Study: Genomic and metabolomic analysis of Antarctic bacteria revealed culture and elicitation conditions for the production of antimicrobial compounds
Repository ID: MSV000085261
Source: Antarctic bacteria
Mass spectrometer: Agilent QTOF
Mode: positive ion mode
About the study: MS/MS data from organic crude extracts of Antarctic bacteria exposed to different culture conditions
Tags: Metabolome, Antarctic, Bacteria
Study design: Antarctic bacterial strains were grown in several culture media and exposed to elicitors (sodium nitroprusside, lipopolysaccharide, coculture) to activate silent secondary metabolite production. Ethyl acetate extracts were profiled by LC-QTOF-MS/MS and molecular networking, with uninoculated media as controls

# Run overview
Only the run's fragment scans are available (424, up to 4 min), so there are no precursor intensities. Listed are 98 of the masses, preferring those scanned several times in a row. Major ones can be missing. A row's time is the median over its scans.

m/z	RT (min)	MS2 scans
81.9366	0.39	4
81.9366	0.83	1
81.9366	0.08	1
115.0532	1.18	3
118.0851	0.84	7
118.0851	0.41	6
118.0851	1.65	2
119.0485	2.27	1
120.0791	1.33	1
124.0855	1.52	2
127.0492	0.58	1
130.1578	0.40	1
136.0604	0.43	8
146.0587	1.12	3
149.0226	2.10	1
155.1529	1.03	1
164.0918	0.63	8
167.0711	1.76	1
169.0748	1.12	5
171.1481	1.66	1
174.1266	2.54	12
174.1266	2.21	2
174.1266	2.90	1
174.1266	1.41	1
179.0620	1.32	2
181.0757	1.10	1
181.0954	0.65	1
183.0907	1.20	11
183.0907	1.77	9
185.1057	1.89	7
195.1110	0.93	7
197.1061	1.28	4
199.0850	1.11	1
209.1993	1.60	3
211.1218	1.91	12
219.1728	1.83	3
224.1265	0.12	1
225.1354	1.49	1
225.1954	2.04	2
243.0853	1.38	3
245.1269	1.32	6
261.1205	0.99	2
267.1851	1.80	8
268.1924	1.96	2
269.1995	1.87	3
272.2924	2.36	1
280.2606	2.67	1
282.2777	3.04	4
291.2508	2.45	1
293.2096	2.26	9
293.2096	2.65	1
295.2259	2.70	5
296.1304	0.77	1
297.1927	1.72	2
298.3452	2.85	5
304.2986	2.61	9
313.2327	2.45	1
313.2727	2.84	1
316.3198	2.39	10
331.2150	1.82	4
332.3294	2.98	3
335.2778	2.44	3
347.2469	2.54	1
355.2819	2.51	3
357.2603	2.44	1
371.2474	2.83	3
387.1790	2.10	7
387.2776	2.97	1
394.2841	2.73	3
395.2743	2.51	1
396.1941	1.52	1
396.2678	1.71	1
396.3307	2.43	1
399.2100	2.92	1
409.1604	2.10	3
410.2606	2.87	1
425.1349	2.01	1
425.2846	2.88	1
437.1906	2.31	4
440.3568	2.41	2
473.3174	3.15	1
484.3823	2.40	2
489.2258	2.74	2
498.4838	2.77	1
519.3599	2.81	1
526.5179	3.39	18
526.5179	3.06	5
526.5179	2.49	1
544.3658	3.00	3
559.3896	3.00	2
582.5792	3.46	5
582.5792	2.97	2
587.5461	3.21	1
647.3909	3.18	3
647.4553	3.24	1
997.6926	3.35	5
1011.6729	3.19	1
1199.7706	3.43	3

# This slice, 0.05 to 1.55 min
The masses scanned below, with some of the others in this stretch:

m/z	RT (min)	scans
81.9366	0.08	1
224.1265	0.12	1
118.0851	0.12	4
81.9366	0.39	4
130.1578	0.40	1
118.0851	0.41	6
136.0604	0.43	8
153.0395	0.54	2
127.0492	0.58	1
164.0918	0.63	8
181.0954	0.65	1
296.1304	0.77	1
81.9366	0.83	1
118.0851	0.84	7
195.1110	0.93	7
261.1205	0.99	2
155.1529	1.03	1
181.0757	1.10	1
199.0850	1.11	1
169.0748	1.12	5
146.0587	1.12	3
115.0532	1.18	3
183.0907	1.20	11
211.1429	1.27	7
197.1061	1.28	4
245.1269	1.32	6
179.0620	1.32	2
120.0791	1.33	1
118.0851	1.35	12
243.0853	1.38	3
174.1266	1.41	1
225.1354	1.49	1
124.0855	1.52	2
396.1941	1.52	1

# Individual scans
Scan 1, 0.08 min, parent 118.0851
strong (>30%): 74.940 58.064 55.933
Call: Tentative composition C5H12NO2+. Much of the strong signal is not assigned to this ion.

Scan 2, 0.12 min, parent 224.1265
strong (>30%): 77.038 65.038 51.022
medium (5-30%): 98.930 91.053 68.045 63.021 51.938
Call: Composition C12H18NO3+; not identified further. This scan alone may not settle the call.
Peaks:
  51.022 C4H3+
  63.021 C5H3+
  65.038 C5H5+
  77.038 C6H5+
  91.053 C7H7+

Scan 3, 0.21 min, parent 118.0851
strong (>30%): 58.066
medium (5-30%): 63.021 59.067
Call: Tentative composition C5H12NO2+.
Peaks:
  58.066 C3H8N+ (C2H4O2 lost)

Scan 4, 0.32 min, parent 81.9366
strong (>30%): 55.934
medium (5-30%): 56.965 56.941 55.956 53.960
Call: Reads as inorganic or metal-containing ion.

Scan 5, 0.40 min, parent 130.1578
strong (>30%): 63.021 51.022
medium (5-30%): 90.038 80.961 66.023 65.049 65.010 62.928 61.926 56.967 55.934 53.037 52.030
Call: Tentative composition C8H20N+. This scan alone may not settle the call.

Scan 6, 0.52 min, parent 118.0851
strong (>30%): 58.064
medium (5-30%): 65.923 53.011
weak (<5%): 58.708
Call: Composition C5H12NO2+; not identified further.
Peaks:
  58.064 C3H8N+ (C2H4O2 lost)

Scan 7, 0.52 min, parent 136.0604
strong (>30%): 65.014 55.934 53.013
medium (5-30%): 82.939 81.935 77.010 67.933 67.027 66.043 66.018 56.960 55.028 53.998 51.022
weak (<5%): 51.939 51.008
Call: Composition C5H6N5+; not identified further. This scan alone may not settle the call.
Peaks:
  53.013 C2HN2+ (C3H5N3 lost)
  55.028 C2H3N2+ (C3H3N3 lost)
  65.014 C3HN2+ (C2H5N3 lost)
  67.027 C3H3N2+ (C2H3N3 lost)

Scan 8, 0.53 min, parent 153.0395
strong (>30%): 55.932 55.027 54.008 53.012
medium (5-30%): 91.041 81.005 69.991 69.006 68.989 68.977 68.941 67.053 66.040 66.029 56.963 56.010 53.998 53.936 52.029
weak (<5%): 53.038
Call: C5H5N4O2+; most likely C5H4N4O2 as [M+H]+. No structure assigned. Much of the strong signal is not assigned to this ion.

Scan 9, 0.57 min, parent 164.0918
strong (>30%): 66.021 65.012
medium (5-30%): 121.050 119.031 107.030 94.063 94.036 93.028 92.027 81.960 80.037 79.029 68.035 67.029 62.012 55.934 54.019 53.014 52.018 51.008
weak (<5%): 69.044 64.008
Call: C7H10N5+; most likely C7H9N5 as [M+H]+. No structure assigned. This scan alone may not settle the call.
Structure candidates for C7H9N5 [M+H]+, most likely first:
  6-dimethylaminopurine, CN(C)c1ncnc2nc[nH]c12 0.41
  N,N-dimethylpurin-4-amine, CN(C)C12N=CN=CC1=NC=N2 0.04
  something else 0.55
Peaks:
  52.018 C3H2N+
  53.014 C2HN2+
  65.012 C3HN2+ (C4H9N3 lost)
  67.029 C3H3N2+ (C4H7N3 lost)
  69.044 C3H5N2+ (C4H5N3 lost)
  79.029 C4H3N2+ (C3H7N3 lost)
  121.050 C5H5N4+ (C2H5N lost)

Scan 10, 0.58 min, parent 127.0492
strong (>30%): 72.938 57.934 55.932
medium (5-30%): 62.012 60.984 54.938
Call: Composition C5H7N2O2+; not identified further. This scan alone may not settle the call. Much of the strong signal is not assigned to this ion.

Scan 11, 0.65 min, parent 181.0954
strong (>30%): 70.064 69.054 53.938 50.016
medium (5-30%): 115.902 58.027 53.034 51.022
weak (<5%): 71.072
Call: Composition C9H13N2O2+; not identified further. This scan alone may not settle the call.
Peaks:
  51.022 C4H3+
  70.064 C4H8N+

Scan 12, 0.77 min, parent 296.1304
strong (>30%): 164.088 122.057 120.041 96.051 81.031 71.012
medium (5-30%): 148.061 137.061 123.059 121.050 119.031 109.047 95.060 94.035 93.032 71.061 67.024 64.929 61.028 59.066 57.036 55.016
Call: Likely N6,N6-Dimethyladenosine, CN(C)c1ncnc2c1ncn2C1OC(CO)C(O)C1O (C12H17N5O4, [M+H]+).
Structure candidates for C12H17N5O4 [M+H]+, most likely first:
  N6,N6-Dimethyladenosine, CN(C)c1ncnc2c1ncn2C1OC(CO)C(O)C1O 0.74
  something else 0.26
Peaks:
  61.028 C2H5O2+
  71.012 C3H3O2+
  71.061 C3H7N2+
  95.060 C5H7N2+

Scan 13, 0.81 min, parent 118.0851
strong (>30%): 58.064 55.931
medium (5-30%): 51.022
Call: Tentative composition C5H12NO2+.
Peaks:
  51.022 C4H3+
  58.064 C3H8N+ (C2H4O2 lost)

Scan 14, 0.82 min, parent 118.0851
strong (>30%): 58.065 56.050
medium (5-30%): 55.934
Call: Composition C5H12NO2+; not identified further.
Peaks:
  56.050 C3H6N+ (C2H6O2 lost)
  58.065 C3H8N+ (C2H4O2 lost)

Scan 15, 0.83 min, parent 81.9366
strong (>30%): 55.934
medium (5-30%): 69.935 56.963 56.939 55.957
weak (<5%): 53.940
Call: Reads as inorganic or metal-containing ion.

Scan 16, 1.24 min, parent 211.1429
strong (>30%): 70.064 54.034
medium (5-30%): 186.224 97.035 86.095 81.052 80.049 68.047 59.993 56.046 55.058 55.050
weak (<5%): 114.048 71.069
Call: C11H19N2O2+; most likely C11H18N2O2 as [M+H]+. No structure assigned.
Structure candidates for C11H18N2O2 [M+H]+, most likely first:
  Cyclo(proline-leucine), CC(C)CC1NC(=O)C2CCCN2C1=O 0.13
  something else 0.87
Peaks:
  54.034 C3H4N+
  70.064 C4H8N+
  80.049 C5H6N+
  86.095 C5H12N+

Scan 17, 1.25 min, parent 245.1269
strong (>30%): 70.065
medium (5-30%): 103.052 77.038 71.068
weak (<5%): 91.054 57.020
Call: Likely cyclo(L-Phe-D-Pro), O=C1NC(Cc2ccccc2)C(=O)N2CCCC12 or a close isomer (C14H16N2O2, [M+H]+).
Peaks:
  70.065 C4H8N+
  77.038 C6H5+
  91.054 C7H7+

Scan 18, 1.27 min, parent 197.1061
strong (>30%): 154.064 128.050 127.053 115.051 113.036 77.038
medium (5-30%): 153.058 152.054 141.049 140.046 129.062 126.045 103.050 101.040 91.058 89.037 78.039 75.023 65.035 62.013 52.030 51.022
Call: C13H13N2+; most likely C13H12N2 as [M+H]+. No structure assigned.
Peaks:
  51.022 C4H3+
  77.038 C6H5+
  89.037 C7H5+
  127.053 C10H7+ (C3H6N2 lost)
  128.050 C9H6N+ (C4H7N lost)
  154.064 C11H8N+ (C2H5N lost)

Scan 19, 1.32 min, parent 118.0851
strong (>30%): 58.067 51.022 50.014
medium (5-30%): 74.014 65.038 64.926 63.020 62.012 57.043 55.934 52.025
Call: Composition C5H12NO2+; not identified further. This scan alone may not settle the call.
Peaks:
  51.022 C4H3+
  65.038 C5H5+ (2 H2O + NH3 lost)

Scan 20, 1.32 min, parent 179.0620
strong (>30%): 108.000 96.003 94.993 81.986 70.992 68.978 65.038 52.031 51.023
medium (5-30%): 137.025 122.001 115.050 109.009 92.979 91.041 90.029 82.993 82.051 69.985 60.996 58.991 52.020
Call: Tentative composition C9H11N2S+.
Peaks:
  51.023 C4H3+
  52.020 C3H2N+
  65.038 C5H5+
  68.978 C3HS+
  109.009 C6H5S+ (C3H6N2 lost)

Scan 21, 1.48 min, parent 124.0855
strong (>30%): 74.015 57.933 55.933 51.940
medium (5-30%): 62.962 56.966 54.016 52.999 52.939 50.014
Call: Reads as inorganic or metal-containing ion. This scan alone may not settle the call.

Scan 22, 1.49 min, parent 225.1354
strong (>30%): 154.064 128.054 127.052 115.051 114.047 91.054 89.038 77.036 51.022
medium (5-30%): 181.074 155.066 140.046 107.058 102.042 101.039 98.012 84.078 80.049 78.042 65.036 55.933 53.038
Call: Composition C15H17N2+; not identified further. This scan alone may not settle the call. Much of the strong signal is not assigned to this ion.

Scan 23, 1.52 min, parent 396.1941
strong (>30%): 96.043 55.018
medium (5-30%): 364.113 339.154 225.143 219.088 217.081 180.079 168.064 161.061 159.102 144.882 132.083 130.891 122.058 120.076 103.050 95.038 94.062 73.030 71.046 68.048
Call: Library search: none. Ranked ion formulas (unconfirmed): C19H30N3O4S+ 0.10. By mass alone: 73.030 C3H5O2+, 55.018 C3H3O+.

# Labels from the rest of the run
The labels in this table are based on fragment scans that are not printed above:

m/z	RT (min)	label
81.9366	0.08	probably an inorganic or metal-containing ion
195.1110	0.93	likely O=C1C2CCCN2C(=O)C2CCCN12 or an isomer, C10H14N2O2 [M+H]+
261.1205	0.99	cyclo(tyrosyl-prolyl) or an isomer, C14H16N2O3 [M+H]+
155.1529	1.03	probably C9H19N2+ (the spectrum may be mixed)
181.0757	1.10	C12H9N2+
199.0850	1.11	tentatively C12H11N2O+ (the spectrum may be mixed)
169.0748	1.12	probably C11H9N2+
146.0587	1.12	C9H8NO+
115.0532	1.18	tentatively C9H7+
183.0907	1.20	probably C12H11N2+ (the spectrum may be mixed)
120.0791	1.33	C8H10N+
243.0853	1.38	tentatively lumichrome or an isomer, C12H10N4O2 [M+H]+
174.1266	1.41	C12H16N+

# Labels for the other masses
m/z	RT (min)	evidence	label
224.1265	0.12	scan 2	probably C12H18NO3+
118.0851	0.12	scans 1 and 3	tentatively C5H12NO2+ (the spectrum may be mixed)
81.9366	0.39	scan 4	probably an inorganic or metal-containing ion
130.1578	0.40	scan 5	tentatively C8H20N+
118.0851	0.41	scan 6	C5H12NO2+
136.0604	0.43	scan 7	probably C5H6N5+
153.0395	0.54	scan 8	probably C5H4N4O2 [M+H]+ (the spectrum may be mixed)
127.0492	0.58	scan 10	probably C5H7N2O2+ (the spectrum may be mixed)
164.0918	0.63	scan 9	probably C7H9N5 [M+H]+
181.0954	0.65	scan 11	probably C9H13N2O2+
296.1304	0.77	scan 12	likely N6,N6-Dimethyladenosine, C12H17N5O4 [M+H]+
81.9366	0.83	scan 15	probably an inorganic or metal-containing ion
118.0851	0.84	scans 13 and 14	tentatively C5H12NO2+
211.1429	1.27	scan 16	probably C11H18N2O2 [M+H]+
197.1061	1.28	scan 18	probably C13H12N2 [M+H]+
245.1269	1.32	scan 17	likely cyclo(L-Phe-D-Pro) or an isomer, C14H16N2O2 [M+H]+
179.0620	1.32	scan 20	tentatively C9H11N2S+
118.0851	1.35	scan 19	probably C5H12NO2+
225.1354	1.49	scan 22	probably C15H17N2+ (the spectrum may be mixed)
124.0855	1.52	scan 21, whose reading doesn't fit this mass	not assigned
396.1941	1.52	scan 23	not assigned